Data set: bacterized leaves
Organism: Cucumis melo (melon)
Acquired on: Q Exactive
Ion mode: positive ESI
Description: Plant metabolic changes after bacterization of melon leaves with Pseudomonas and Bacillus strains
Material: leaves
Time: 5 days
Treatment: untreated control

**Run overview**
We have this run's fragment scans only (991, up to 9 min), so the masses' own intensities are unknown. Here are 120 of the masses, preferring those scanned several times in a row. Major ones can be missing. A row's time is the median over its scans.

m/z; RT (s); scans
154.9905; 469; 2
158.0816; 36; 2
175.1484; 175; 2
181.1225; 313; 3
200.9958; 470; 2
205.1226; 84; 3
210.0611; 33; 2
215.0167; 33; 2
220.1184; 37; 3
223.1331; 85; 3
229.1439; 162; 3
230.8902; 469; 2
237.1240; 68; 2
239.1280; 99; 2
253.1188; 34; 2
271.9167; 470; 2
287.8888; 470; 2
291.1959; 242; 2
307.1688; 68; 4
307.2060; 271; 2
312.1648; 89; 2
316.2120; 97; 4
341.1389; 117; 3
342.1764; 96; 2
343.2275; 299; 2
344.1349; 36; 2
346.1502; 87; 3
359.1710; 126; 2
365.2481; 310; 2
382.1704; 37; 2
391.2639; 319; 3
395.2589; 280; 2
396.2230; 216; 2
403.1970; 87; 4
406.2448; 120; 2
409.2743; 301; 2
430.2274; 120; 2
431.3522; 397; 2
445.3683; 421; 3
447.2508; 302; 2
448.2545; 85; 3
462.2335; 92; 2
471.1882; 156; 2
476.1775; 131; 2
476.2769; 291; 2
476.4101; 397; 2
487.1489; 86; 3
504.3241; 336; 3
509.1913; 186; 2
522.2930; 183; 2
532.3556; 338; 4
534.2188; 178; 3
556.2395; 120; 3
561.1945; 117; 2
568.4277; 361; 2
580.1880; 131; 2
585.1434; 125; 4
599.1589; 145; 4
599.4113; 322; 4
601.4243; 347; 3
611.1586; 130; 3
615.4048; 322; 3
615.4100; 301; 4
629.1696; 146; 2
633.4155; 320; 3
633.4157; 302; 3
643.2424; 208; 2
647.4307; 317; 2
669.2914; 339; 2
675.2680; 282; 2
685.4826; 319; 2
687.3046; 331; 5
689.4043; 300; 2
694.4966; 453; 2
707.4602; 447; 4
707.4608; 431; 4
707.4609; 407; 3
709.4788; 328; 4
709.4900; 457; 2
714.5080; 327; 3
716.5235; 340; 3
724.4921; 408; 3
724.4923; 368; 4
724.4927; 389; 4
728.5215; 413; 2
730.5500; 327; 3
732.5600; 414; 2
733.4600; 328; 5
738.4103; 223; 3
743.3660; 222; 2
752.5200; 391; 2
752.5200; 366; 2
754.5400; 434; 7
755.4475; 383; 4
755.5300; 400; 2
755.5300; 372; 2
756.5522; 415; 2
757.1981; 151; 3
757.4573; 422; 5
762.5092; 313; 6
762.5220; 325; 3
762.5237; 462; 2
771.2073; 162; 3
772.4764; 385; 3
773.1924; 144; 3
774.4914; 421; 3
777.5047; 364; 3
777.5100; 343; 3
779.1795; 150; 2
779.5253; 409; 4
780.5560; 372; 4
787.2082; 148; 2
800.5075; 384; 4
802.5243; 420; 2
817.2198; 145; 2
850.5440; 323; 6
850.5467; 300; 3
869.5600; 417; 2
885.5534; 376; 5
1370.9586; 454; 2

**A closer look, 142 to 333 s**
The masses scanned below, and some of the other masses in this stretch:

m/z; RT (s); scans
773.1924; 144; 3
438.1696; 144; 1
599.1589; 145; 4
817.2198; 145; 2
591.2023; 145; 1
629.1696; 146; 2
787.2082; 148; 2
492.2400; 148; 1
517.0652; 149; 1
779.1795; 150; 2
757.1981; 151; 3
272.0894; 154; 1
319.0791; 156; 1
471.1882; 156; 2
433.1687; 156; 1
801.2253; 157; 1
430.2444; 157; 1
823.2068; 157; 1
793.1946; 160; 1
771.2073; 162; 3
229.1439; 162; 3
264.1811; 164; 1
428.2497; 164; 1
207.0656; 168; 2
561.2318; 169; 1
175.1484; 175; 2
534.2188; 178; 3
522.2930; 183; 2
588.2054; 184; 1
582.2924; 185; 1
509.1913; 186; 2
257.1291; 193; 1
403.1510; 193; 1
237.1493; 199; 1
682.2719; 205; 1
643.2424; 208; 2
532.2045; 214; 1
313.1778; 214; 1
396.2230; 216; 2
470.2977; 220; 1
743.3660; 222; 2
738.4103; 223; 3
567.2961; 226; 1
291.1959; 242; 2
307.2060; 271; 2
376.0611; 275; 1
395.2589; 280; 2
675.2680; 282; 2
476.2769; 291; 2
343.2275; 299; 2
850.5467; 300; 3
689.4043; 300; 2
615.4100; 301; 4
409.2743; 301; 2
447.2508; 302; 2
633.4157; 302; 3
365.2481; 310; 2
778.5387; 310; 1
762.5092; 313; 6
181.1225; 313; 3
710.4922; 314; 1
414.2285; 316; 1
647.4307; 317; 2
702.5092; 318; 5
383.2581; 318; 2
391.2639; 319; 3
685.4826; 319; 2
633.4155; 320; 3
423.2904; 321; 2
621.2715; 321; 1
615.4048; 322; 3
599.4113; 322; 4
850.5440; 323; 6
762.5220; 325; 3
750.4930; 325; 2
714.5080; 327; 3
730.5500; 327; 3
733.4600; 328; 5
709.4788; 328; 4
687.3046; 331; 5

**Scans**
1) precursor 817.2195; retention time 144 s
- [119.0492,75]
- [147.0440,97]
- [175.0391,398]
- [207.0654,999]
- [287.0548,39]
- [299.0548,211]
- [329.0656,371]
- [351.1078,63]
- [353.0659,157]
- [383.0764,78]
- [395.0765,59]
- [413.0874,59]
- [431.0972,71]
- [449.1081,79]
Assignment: [M+H]+ of C38H40O20; a weak lead is 7-O-(6-sinapoylglucosyl)isoorientin, COc1cc(C=CC(=O)OCC2OC(Oc3cc4oc(-c5ccc(O)c(O)c5)cc(=O)c4c(O)c3C3OC(CO)C(O)C(O)C3O)C(O)C(O)C2O)cc(OC)c1O or something close to it. Likely class: Flavonoids.
Possible structures for C38H40O20 [M+H]+ (probability): 7-O-(6-sinapoylglucosyl)isoorientin, COc1cc(C=CC(=O)OCC2OC(Oc3cc4oc(-c5ccc(O)c(O)c5)cc(=O)c4c(O)c3C3OC(CO)C(O)C(O)C3O)C(O)C(O)C2O)cc(OC)c1O: 0.27; none of these: 0.73
Peaks: 119.0492 C8H7O+; 147.0440 C9H7O2+; 175.0391 C10H7O3+; 207.0654 C11H11O4+; 299.0548 C16H11O6+; 329.0656 C17H13O7+; 351.1078 C17H19O8+; 353.0659 C19H13O7+; 383.0764 C20H15O8+; 395.0765 C21H15O8+; 413.0874 C21H17O9+; 431.0972 C21H19O10+; 449.1081 C21H21O11+

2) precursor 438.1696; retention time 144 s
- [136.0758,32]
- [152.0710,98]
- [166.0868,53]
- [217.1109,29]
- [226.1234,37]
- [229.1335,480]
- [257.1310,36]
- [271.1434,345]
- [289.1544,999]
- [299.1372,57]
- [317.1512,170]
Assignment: Formula candidates: C20H28N3O6S+, score 0.69. If right, neutral C20H27N3O6S, [M+H]+. Under C20H28N3O6S+: peaks explained: 317.1512 C17H21N2O4+, 289.1544 C16H21N2O3+, 271.1434 C16H19N2O2+, 229.1335 C14H17N2O+, 166.0868 C9H12NO2+, 152.0710 C8H10NO2+. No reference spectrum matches.

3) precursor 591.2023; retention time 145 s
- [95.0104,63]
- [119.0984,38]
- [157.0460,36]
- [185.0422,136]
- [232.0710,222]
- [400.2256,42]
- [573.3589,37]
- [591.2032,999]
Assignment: Likely formula C27H36O13 ([M+Na]+, ion C27H36NaO13+). A better scan would help confirm this.
Possible structures for C27H36O13 [M+Na]+ (probability): Guaiacylglycerol beta-sinapyl ether 7-O-glucoside, COc1cc(C(OC2OC(CO)C(O)C(O)C2O)C(CO)Oc2c(OC)cc(C=CCO)cc2OC)ccc1O: 0.33; COc1cc(C=CCO)ccc1OC(CO)C(OC1OC(CO)C(O)C(O)C1O)c1cc(OC)c(O)c(OC)c1: 0.10; Citrusin B, COc1cc(C(O)C(CO)Oc2c(OC)cc(C=CCO)cc2OC)ccc1OC1OC(CO)C(O)C(O)C1O: 0.04; none of these: 0.53
Peaks: 95.0104 C3H4NaO2+; 185.0422 C6H10NaO5+; 232.0710 C11H13NaO4+•; 400.2256 C24H32O5+•; 591.2032 precursor

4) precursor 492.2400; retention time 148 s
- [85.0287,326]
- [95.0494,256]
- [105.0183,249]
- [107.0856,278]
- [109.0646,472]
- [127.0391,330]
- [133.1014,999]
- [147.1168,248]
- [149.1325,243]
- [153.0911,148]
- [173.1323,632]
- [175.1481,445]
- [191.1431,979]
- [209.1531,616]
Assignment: By mass alone: 173.1323 C13H17+, 149.1325 C11H17+, 147.1168 C11H15+, 133.1014 C10H13+, 127.0391 C6H7O3+, 107.0856 C8H11+, 105.0183 C3H5O4+, 95.0494 C6H7O+, 85.0287 C4H5O2+. Formula candidates: C29H34NO6+, score 0.37. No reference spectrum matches.

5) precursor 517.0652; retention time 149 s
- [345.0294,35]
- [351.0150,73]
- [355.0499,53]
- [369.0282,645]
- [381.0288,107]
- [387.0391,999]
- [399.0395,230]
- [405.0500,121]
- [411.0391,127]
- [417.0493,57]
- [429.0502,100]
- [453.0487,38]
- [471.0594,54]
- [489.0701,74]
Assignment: Formula candidates: C20H21O14S+, score 0.20. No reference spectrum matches.

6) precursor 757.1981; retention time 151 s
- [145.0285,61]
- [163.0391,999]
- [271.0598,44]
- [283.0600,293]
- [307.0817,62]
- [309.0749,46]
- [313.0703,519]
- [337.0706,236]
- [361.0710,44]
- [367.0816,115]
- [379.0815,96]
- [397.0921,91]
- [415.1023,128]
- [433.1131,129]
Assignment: [M+H]+ of C36H36O18; a weak lead is O=C(C=Cc1ccc(O)c(O)c1)OCC1OC(OC2C(c3c(O)cc4oc(-c5ccc(O)cc5)cc(=O)c4c3O)OC(CO)C(O)C2O)C(O)C(O)C1O or something close to it. Likely class: Flavonoids.
Possible structures for C36H36O18 [M+H]+ (probability): O=C(C=Cc1ccc(O)c(O)c1)OCC1OC(OC2C(c3c(O)cc4oc(-c5ccc(O)cc5)cc(=O)c4c3O)OC(CO)C(O)C2O)C(O)C(O)C1O: 0.23; Isovitexin 7-O-(6'''-caffeoyl)-glucopyranoside, O=C(C=Cc1ccc(O)c(O)c1)OCC1OC(Oc2cc3oc(-c4ccc(O)cc4)cc(=O)c3c(O)c2C2OC(CO)C(O)C(O)C2O)C(O)C(O)C1O: 0.08; none of these: 0.69
Peaks: 145.0285 C9H5O2+; 163.0391 C9H7O3+; 271.0598 C15H11O5+; 283.0600 C16H11O5+; 307.0817 C15H15O7+; 309.0749 C18H13O5+; 313.0703 C17H13O6+; 337.0706 C19H13O6+; 361.0710 C21H13O6+; 367.0816 C20H15O7+; 379.0815 C21H15O7+; 397.0921 C21H17O8+; 415.1023 C21H19O9+; 433.1131 C21H21O10+

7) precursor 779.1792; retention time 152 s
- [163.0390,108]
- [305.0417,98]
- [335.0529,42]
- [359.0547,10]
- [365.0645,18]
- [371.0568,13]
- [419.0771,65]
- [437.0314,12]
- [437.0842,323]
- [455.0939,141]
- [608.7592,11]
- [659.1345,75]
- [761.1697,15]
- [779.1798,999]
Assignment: Comes out with scan 6, and together they fit one molecule, C36H36O18, as [M+H]+ there and [M+Na]+ here. Without that clue: [M+Na]+ of C36H36O18; a weak lead is Isovitexin 7-O-(6'''-caffeoyl)-glucopyranoside, O=C(C=Cc1ccc(O)c(O)c1)OCC1OC(Oc2cc3oc(-c4ccc(O)cc4)cc(=O)c3c(O)c2C2OC(CO)C(O)C(O)C2O)C(O)C(O)C1O or something close to it. Likely class: Flavonoids.
Possible structures for C36H36O18 [M+Na]+ (probability): Isovitexin 7-O-(6'''-caffeoyl)-glucopyranoside, O=C(C=Cc1ccc(O)c(O)c1)OCC1OC(Oc2cc3oc(-c4ccc(O)cc4)cc(=O)c3c(O)c2C2OC(CO)C(O)C(O)C2O)C(O)C(O)C1O: 0.13; O=C(C=Cc1ccc(O)c(O)c1)OCC1OC(OC2C(c3c(O)cc4oc(-c5ccc(O)cc5)cc(=O)c4c3O)OC(CO)C(O)C2O)C(O)C(O)C1O: 0.06; none of these: 0.81
Peaks: 163.0390 C9H7O3+; 305.0417 C16H10NaO5+; 335.0529 C17H12NaO6+; 419.0771 C23H15O8+; 437.0842 C21H18NaO9+; 455.0939 C21H20NaO10+; 659.1345 C32H28NaO14+ (C4H8O4 lost); 761.1697 C36H34NaO17+ (H2O lost); 779.1798 precursor

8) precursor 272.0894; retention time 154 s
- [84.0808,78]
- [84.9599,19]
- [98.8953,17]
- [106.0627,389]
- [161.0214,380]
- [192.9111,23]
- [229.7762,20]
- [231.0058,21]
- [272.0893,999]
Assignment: Likely formula C13H15NO4 ([M+Na]+, ion C13H15NNaO4+).
Possible structures for C13H15NO4 [M+Na]+ (probability): 1-(3-hydroxybenzoyl)piperidine-2-carboxylic acid, O=C(O)C1CCCCN1C(=O)c1cccc(O)c1: 0.17; none of these: 0.83
Peaks: 84.0808 C5H10N+ (C8H5NaO4 lost); 106.0627 C5H9NNa+ (C8H6O4 lost); 161.0214 C7H6NaO3+ (C6H9NO lost); 272.0893 precursor

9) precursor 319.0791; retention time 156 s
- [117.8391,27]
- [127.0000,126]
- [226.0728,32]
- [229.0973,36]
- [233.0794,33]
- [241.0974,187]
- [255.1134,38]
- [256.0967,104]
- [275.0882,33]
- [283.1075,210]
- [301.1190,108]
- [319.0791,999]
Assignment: Ion formula C14H16NaO7+; adduct and structure open. This ion alone may not settle the call.

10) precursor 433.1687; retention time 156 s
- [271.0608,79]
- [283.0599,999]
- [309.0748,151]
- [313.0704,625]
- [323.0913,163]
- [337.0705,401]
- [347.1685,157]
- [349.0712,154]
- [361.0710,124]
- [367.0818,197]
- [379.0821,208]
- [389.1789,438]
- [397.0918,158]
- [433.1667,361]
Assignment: Best ion formula, uncertain: C17H30NaO11+. Some main peaks are unassigned, so the spectrum may be mixed.

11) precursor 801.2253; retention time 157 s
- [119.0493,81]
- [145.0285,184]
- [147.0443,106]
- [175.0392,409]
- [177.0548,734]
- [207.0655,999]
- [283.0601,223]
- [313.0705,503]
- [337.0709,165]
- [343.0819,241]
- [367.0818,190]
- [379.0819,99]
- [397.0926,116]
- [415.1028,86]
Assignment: [M+H]+ of C38H40O19; a weak lead is 6'''-O-Sinapoylsaponarin, COc1cc(C=CC(=O)OCC2OC(Oc3cc4oc(-c5ccc(O)cc5)cc(=O)c4c(O)c3C3OC(CO)C(O)C(O)C3O)C(O)C(O)C2O)cc(OC)c1O or something close to it. Likely class: Flavonoids.
Possible structures for C38H40O19 [M+H]+ (probability): 6'''-O-Sinapoylsaponarin, COc1cc(C=CC(=O)OCC2OC(Oc3cc4oc(-c5ccc(O)cc5)cc(=O)c4c(O)c3C3OC(CO)C(O)C(O)C3O)C(O)C(O)C2O)cc(OC)c1O: 0.15; 2''-O-(6-sinapoylglucosyl)isovitexin, COc1cc(C=CC(=O)OCC2OC(OC3C(c4c(O)cc5oc(-c6ccc(O)cc6)cc(=O)c5c4O)OC(CO)C(O)C3O)C(O)C(O)C2O)cc(OC)c1O: 0.09; none of these: 0.76
Peaks: 119.0493 C8H7O+; 145.0285 C9H5O2+; 147.0443 C9H7O2+; 175.0392 C10H7O3+; 177.0548 C10H9O3+; 207.0655 C11H11O4+; 283.0601 C16H11O5+; 313.0705 C17H13O6+; 337.0709 C19H13O6+; 343.0819 C18H15O7+; 367.0818 C20H15O7+; 379.0819 C21H15O7+; 397.0926 C21H17O8+; 415.1028 C21H19O9+

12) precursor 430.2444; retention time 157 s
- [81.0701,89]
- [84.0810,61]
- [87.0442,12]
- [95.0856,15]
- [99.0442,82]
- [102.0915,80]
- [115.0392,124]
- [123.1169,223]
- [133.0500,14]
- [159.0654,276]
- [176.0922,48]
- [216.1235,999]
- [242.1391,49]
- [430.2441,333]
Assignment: [M+H]+ of C21H35NO8, probably COC(=O)CCC(=O)OCCN1C(C)(C)CC(OC(=O)CCC(=O)OC)CC1(C)C. Likely class: Carboxylic acids and derivatives.
Possible structures for C21H35NO8 [M+H]+ (probability): COC(=O)CCC(=O)OCCN1C(C)(C)CC(OC(=O)CCC(=O)OC)CC1(C)C: 0.78; none of these: 0.22
Peaks: 81.0701 C6H9+; 84.0810 C5H10N+ tetrahydropyridinium (piperidine type); 99.0442 C5H7O2+; 102.0915 C5H12NO+; 115.0392 C5H7O3+ from *C(=O)CCC(=O)OC; 123.1169 C9H15+; 159.0654 C7H11O4+ from *CCOC(=O)CCC(=O)OC; 176.0922 C7H14NO4+; 216.1235 C10H18NO4+; 242.1391 C12H20NO4+ (C9H16O4 lost); 430.2441 precursor

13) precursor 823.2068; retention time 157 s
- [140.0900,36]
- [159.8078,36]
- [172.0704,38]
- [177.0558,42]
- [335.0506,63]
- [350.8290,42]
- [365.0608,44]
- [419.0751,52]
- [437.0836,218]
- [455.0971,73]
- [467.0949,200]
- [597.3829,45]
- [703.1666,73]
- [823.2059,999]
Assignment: Comes out with scan 11, and the two masses fit one molecule, C38H40O19, as [M+H]+ there and [M+Na]+ here. [M+Na]+ of C38H40O19; a weak lead is 6'''-O-Sinapoylsaponarin, COc1cc(C=CC(=O)OCC2OC(Oc3cc4oc(-c5ccc(O)cc5)cc(=O)c4c(O)c3C3OC(CO)C(O)C(O)C3O)C(O)C(O)C2O)cc(OC)c1O or something close to it. Likely class: Flavonoids.
Possible structures for C38H40O19 [M+Na]+ (probability): 6'''-O-Sinapoylsaponarin, COc1cc(C=CC(=O)OCC2OC(Oc3cc4oc(-c5ccc(O)cc5)cc(=O)c4c(O)c3C3OC(CO)C(O)C(O)C3O)C(O)C(O)C2O)cc(OC)c1O: 0.09; 2''-O-(6-sinapoylglucosyl)isovitexin, COc1cc(C=CC(=O)OCC2OC(OC3C(c4c(O)cc5oc(-c6ccc(O)cc6)cc(=O)c5c4O)OC(CO)C(O)C3O)C(O)C(O)C2O)cc(OC)c1O: 0.06; none of these: 0.85
Peaks: 437.0836 C21H18NaO9+; 467.0949 C22H20NaO10+; 823.2059 precursor

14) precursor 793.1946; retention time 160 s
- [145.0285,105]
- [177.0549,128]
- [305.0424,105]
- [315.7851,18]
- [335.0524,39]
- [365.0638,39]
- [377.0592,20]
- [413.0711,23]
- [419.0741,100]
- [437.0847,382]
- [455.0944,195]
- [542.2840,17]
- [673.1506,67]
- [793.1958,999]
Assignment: Likely formula C37H38O18 ([M+Na]+, ion C37H38NaO18+). Likely class: Flavonoids.
Possible structures for C37H38O18 [M+Na]+ (probability): 2''-O-(6-feruloylglucosyl)isovitexin, COc1cc(C=CC(=O)OCC2OC(OC3C(c4c(O)cc5oc(-c6ccc(O)cc6)cc(=O)c5c4O)OC(CO)C(O)C3O)C(O)C(O)C2O)ccc1O: 0.27; 6'''-Feruloylsaponarin, COc1cc(C=CC(=O)OCC2OC(Oc3cc4oc(-c5ccc(O)cc5)cc(=O)c4c(O)c3C3OC(CO)C(O)C(O)C3O)C(O)C(O)C2O)ccc1O: 0.12; none of these: 0.61
Peaks: 145.0285 C9H5O2+; 177.0549 C10H9O3+; 305.0424 C16H10NaO5+; 335.0524 C17H12NaO6+; 365.0638 C18H14NaO7+; 419.0741 C21H16NaO8+; 437.0847 C21H18NaO9+; 455.0944 C21H20NaO10+; 673.1506 C33H30NaO14+ (C4H8O4 lost); 793.1958 precursor

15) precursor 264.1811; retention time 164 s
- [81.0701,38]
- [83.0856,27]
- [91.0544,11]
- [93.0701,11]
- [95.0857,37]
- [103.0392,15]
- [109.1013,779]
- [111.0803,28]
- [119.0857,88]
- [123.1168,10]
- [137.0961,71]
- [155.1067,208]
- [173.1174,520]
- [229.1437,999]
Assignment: Tentatively the lipid MG 9:1;O (C12H22O5, [M+NH4]+).
Peaks: 109.1013 C8H13+; 119.0857 C9H11+; 137.0961 C9H13O+; 155.1067 C9H15O2+; 173.1174 C9H17O3+ (C3H9NO2 lost); 229.1437 C12H21O4+ (H2O + NH3 lost)

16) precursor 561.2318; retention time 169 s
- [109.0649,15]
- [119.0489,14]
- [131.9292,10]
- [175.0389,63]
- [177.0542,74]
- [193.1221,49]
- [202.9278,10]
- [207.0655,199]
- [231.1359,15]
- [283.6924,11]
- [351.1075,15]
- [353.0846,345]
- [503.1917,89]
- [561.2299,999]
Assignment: Likely formula C27H38O11 ([M+Na]+, ion C27H38NaO11+).
Peaks: 109.0649 C7H9O+; 119.0489 C8H7O+; 175.0389 C10H7O3+; 177.0542 C10H9O3+; 193.1221 C12H17O2+; 207.0655 C11H11O4+; 231.1359 C13H20NaO2+; 351.1075 C17H19O8+; 353.0846 C14H18NaO9+; 561.2299 precursor

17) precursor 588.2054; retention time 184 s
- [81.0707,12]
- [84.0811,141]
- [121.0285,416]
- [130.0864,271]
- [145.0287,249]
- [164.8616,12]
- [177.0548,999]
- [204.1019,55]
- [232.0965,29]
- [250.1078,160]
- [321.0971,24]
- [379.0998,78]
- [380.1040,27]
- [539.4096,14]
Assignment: By mass alone: 130.0864 C6H12NO2+, 84.0811 C5H10N+. Formula candidates: C22H39NO15P+, score 0.49; C27H35NNaO12+, score 0.36; C24H34N3O14+, score 0.09. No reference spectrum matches.

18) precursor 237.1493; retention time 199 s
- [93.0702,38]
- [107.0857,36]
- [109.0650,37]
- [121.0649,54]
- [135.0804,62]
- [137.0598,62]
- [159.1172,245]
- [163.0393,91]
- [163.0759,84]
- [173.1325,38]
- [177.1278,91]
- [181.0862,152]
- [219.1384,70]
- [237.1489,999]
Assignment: Likely formula C14H20O3 ([M+H]+, ion C14H21O3+).
Peaks: 93.0702 C7H9+ (C7H12O3 lost); 107.0857 C8H11+ (C6H10O3 lost); 109.0650 C7H9O+ (C7H12O2 lost); 121.0649 C8H9O+ (C6H12O2 lost); 135.0804 C9H11O+ (C5H10O2 lost); 137.0598 C8H9O2+ (C6H12O lost); 159.1172 C12H15+ (C2H6O3 lost); 163.0759 C10H11O2+ (C4H10O lost); 173.1325 C13H17+ (CH2O2 + H2O lost); 177.1278 C12H17O+ (C2H4O2 lost); 181.0862 C10H13O3+ (C4H8 lost); 219.1384 C14H19O2+ (H2O lost); 237.1489 precursor

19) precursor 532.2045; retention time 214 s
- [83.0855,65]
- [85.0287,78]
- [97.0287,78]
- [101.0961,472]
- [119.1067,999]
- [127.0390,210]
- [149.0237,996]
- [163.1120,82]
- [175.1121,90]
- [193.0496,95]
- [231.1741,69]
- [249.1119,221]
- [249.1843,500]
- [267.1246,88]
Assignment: Likely formula C23H30O13 ([M+NH4]+, ion C23H34NO13+).
Peaks: 83.0855 C6H11+; 85.0287 C4H5O2+; 97.0287 C5H5O2+; 101.0961 C6H13O+; 119.1067 C6H15O2+; 127.0390 C6H7O3+; 149.0237 C8H5O3+; 163.1120 C11H15O+; 175.1121 C12H15O+; 193.0496 C10H9O4+; 231.1741 C16H23O+; 249.1119 C14H17O4+; 249.1843 C16H25O2+

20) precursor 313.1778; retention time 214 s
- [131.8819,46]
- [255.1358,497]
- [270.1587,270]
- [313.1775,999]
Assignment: Best ion formula, uncertain: C18H26NaO3+. This ion alone may not settle the call.
Peaks: 255.1358 C15H20NaO2+ (C3H6O lost); 270.1587 C16H23NaO2+•; 313.1775 precursor

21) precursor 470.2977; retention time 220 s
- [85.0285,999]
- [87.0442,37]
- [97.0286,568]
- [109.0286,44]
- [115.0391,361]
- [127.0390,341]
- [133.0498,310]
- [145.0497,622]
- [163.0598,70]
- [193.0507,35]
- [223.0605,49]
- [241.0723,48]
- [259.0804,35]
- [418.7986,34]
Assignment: Likely formula C21H40O10 ([M+NH4]+, ion C21H44NO10+). Likely class: Fatty Acyls.
Peaks: 85.0285 C4H5O2+; 97.0286 C5H5O2+; 109.0286 C6H5O2+; 115.0391 C5H7O3+; 127.0390 C6H7O3+; 133.0498 C5H9O4+; 145.0497 C6H9O4+; 163.0598 C6H11O5+; 223.0605 C11H11O5+

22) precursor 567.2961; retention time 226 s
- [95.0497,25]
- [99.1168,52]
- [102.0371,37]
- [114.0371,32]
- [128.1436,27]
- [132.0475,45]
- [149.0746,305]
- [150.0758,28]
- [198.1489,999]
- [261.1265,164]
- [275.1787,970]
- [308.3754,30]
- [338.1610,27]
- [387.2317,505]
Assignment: Mass differences fit C6H12O6 to 387.2317. By mass alone: 99.1168 C7H15+. No confident formula. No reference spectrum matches.

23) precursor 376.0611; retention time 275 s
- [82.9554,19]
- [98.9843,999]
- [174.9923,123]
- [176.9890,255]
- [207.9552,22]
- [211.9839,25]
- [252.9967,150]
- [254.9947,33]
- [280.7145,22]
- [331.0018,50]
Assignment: Best ion formula, uncertain: C10H26Cl3NO5P+. This ion alone may not settle the call.
Peaks: 331.0018 C8H19Cl3O5P+ (C2H7N lost)

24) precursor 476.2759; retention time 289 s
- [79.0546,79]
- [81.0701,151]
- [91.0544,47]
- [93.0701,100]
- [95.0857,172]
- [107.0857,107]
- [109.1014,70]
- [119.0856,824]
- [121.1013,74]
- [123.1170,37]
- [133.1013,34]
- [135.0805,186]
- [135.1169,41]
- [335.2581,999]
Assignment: Level 3: LPE 18:3 | C23H42NO7P | [M+H]+.
Peaks: 79.0546 C6H7+; 81.0701 C6H9+; 91.0544 C7H7+; 93.0701 C7H9+; 95.0857 C7H11+; 107.0857 C8H11+; 109.1014 C8H13+; 119.0856 C9H11+; 121.1013 C9H13+; 135.0805 C9H11O+; 135.1169 C10H15+; 335.2581 C21H35O3+ (C2H8NO4P lost)

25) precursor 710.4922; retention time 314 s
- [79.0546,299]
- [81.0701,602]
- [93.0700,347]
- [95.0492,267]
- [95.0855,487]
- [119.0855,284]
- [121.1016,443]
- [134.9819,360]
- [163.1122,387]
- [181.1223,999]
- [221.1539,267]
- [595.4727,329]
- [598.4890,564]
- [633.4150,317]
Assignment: By mass alone: 163.1122 C11H15O+, 121.1016 C9H13+, 119.0855 C9H11+, 95.0855 C7H11+, 95.0492 C6H7O+, 93.0700 C7H9+, 81.0701 C6H9+, 79.0546 C6H7+. No confident formula. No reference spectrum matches.

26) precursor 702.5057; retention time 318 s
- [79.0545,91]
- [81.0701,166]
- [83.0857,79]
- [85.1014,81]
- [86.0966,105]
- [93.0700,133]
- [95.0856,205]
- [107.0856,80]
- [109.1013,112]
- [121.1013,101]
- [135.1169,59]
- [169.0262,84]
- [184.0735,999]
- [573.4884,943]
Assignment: Best ion formula, uncertain: C38H73NO8P+. Likely class: Glycerophospholipids. A better scan would help confirm this.
Peaks: 79.0545 C6H7+; 81.0701 C6H9+; 83.0857 C6H11+; 85.1014 C6H13+; 93.0700 C7H9+; 95.0856 C7H11+; 107.0856 C8H11+; 109.1013 C8H13+; 121.1013 C9H13+; 135.1169 C10H15+; 169.0262 C4H10O5P+; 184.0735 C5H15NO4P+; 573.4884 C37H65O4+

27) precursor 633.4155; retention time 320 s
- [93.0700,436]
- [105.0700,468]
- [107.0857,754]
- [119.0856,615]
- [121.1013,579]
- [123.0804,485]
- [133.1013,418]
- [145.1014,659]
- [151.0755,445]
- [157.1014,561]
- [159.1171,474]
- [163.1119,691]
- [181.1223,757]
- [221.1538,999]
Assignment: Best ion formula, uncertain: C40H57O6+.
Peaks: 93.0700 C7H9+; 105.0700 C8H9+; 107.0857 C8H11+; 119.0856 C9H11+; 121.1013 C9H13+; 123.0804 C8H11O+; 133.1013 C10H13+; 145.1014 C11H13+; 151.0755 C9H11O2+; 157.1014 C12H13+; 159.1171 C12H15+; 163.1119 C11H15O+; 181.1223 C11H17O2+; 221.1538 C14H21O2+

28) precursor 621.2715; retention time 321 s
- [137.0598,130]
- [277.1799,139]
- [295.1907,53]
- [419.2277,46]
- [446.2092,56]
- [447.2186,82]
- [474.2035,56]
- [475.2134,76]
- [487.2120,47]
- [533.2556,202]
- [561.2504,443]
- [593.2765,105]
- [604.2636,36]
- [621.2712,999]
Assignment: Best ion formula, uncertain: C36H37N4O6+.
Peaks: 137.0598 C8H9O2+; 277.1799 C17H25O3+; 474.2035 C27H28N3O5+ (C9H9NO lost); 475.2134 C30H27N4O2+ (C6H10O4 lost); 533.2556 C33H33N4O3+ (C3H4O3 lost); 561.2504 C34H33N4O4+ (C2H4O2 lost); 593.2765 C35H37N4O5+ (CO lost); 621.2712 precursor

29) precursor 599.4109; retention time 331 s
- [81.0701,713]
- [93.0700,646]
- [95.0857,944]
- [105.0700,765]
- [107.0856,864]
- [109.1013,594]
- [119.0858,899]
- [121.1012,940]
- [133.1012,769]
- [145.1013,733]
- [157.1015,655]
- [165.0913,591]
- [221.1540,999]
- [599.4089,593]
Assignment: Best ion formula, uncertain: C40H55O4+.
Peaks: 81.0701 C6H9+; 93.0700 C7H9+; 95.0857 C7H11+; 105.0700 C8H9+; 107.0856 C8H11+; 109.1013 C8H13+; 119.0858 C9H11+; 121.1012 C9H13+; 133.1012 C10H13+; 145.1013 C11H13+; 157.1015 C12H13+; 165.0913 C10H13O2+; 221.1540 C14H21O2+; 599.4089 precursor

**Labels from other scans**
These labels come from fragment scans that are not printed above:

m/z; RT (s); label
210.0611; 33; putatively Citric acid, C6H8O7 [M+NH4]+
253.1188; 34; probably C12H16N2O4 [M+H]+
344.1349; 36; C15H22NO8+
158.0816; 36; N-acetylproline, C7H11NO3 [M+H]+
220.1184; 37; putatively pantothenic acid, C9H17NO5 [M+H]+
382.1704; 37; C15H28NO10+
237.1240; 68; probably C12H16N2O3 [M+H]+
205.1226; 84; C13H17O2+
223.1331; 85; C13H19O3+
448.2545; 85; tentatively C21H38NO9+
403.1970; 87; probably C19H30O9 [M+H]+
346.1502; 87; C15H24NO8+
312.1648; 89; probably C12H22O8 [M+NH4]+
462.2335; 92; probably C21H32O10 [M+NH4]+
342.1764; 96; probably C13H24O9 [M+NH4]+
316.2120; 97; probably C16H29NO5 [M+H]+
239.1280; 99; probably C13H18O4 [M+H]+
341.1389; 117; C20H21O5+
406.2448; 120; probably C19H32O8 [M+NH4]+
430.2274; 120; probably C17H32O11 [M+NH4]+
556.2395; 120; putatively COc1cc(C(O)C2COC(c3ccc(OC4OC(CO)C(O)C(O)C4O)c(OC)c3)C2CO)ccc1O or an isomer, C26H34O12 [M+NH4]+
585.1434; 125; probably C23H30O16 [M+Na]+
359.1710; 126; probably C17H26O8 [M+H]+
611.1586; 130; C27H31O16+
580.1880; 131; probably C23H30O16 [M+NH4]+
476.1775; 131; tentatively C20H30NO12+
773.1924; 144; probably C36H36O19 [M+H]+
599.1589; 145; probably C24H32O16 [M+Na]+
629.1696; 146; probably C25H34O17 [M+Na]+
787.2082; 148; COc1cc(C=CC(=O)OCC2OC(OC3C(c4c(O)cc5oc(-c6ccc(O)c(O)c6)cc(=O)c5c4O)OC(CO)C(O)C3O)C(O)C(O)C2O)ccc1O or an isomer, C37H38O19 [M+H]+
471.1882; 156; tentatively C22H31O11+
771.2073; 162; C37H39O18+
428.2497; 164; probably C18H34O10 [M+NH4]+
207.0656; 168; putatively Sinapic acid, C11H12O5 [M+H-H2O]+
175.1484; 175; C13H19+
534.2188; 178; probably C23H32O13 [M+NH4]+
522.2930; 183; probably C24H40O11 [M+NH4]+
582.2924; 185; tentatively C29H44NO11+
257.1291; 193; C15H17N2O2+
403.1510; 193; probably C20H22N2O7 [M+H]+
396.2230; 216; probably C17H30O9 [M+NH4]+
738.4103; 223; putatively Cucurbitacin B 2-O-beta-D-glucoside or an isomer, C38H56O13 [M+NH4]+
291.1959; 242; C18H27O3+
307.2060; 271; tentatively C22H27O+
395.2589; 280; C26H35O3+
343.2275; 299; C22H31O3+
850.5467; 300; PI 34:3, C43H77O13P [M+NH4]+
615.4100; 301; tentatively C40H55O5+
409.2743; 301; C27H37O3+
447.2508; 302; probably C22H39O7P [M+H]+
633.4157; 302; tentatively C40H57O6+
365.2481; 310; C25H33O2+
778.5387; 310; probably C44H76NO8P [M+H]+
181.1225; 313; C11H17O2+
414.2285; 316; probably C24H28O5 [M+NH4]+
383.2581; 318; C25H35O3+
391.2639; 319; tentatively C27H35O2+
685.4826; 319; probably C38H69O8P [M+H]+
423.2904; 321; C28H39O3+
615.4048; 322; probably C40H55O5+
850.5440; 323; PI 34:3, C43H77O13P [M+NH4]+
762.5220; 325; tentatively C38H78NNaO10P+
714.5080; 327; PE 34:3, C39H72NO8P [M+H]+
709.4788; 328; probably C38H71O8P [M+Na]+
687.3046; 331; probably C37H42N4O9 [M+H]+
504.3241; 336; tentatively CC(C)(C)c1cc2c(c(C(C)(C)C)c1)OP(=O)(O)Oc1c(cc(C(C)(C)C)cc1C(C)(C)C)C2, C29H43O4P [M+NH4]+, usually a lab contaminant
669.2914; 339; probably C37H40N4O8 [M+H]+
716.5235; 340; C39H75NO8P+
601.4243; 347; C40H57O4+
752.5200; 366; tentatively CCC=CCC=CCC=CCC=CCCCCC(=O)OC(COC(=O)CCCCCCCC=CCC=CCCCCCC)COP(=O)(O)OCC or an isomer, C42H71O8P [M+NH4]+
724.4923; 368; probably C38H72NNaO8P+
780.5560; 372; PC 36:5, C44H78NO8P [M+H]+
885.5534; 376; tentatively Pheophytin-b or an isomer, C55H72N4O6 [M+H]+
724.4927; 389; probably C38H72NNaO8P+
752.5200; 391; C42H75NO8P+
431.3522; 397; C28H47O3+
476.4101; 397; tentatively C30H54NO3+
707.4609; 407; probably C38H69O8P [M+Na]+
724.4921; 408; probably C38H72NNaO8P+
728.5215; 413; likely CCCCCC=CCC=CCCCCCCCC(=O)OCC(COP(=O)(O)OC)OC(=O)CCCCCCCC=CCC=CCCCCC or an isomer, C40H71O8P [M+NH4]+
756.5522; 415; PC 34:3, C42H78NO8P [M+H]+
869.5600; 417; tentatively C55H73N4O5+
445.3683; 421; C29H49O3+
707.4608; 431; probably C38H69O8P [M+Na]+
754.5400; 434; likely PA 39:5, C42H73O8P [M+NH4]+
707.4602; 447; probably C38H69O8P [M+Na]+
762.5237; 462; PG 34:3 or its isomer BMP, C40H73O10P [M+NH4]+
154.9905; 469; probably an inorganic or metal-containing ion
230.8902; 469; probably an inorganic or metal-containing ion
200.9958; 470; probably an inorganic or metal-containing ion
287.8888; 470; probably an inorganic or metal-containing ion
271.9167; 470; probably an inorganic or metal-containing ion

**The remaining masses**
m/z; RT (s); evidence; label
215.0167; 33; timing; probably [M+Na]+ of the molecule that gives 210.0611 (putatively Citric acid)
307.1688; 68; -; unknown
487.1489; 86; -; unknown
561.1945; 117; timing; probably [M+Na]+ of the molecule that gives 556.2395 (C26H34O12)
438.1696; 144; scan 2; unknown
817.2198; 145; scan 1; tentatively 7-O-(6-sinapoylglucosyl)isoorientin or an isomer, C38H40O20 [M+H]+
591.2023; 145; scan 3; probably C27H36O13 [M+Na]+
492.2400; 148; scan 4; unknown
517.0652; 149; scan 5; unknown
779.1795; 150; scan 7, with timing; tentatively Isovitexin 7-O-(6'''-caffeoyl)-glucopyranoside or an isomer, C36H36O18 [M+Na]+, though it may just be [M+Na]+ of the molecule that gives 757.1981 (C36H36O18)
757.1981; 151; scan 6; tentatively O=C(C=Cc1ccc(O)c(O)c1)OCC1OC(OC2C(c3c(O)cc4oc(-c5ccc(O)cc5)cc(=O)c4c3O)OC(CO)C(O)C2O)C(O)C(O)C1O or an isomer, C36H36O18 [M+H]+
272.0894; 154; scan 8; probably C13H15NO4 [M+Na]+
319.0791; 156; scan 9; probably C14H16NaO7+
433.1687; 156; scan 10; tentatively C17H30NaO11+ (the spectrum may be mixed)
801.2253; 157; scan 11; tentatively 6'''-O-Sinapoylsaponarin or an isomer, C38H40O19 [M+H]+
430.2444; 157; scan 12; likely COC(=O)CCC(=O)OCCN1C(C)(C)CC(OC(=O)CCC(=O)OC)CC1(C)C, C21H35NO8 [M+H]+, usually a lab contaminant
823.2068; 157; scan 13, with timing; probably [M+Na]+ of the molecule that gives 801.2253 (tentatively 6'''-O-Sinapoylsaponarin or an isomer)
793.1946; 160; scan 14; probably C37H38O18 [M+Na]+
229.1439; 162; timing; probably [M+H-H2O]+ of the molecule that gives 264.1811 (tentatively MG 9:1;O)
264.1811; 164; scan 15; tentatively MG 9:1;O, C12H22O5 [M+NH4]+
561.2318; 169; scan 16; probably C27H38O11 [M+Na]+
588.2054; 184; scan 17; unknown
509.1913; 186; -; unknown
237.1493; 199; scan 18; probably C14H20O3 [M+H]+
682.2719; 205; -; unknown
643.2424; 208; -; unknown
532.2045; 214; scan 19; probably C23H30O13 [M+NH4]+
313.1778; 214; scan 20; tentatively C18H26NaO3+
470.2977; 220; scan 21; probably C21H40O10 [M+NH4]+
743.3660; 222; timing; probably [M+Na]+ of the molecule that gives 738.4103 (putatively Cucurbitacin B 2-O-beta-D-glucoside or an isomer)
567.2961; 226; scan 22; unknown
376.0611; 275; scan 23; tentatively C10H26Cl3NO5P+
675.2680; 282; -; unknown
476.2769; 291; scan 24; LPE 18:3, C23H42NO7P [M+H]+
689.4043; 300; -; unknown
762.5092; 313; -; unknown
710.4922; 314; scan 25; unknown
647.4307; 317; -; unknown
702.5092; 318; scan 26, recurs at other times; tentatively C38H73NO8P+ (perhaps background, or a peak's tail)
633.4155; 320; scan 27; tentatively C40H57O6+
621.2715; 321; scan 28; tentatively C36H37N4O6+
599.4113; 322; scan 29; tentatively C40H55O4+
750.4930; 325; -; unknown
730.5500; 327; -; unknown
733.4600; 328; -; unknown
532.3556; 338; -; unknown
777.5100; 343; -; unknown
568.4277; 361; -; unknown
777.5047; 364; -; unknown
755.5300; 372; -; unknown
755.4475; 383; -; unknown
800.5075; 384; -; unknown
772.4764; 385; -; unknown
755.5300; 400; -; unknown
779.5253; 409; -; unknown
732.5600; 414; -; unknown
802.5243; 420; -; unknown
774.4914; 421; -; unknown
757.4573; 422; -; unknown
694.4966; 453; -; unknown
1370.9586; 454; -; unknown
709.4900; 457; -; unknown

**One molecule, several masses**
- At 33 s, 2 masses probably come from one molecule, putatively Citric acid (C6H8O7): 210.0611 [M+NH4]+ and 215.0167 [M+Na]+.
- At 120 s, 2 masses probably come from one molecule, putatively COc1cc(C(O)C2COC(c3ccc(OC4OC(CO)C(O)C(O)C4O)c(OC)c3)C2CO)ccc1O or an isomer (C26H34O12): 556.2395 [M+NH4]+ and 561.1945 [M+Na]+.
- At 157 s, 2 masses probably come from one molecule, tentatively 6'''-O-Sinapoylsaponarin or an isomer (C38H40O19): 801.2253 [M+H]+ and 823.2068 [M+Na]+.
- At 164 s, 2 masses probably come from one molecule, tentatively MG 9:1;O (C12H22O5): 264.1811 [M+NH4]+ and 229.1439 [M+H-H2O]+.
- At 223 s, 2 masses probably come from one molecule, putatively Cucurbitacin B 2-O-beta-D-glucoside or an isomer (C38H56O13): 738.4103 [M+NH4]+ and 743.3660 [M+Na]+.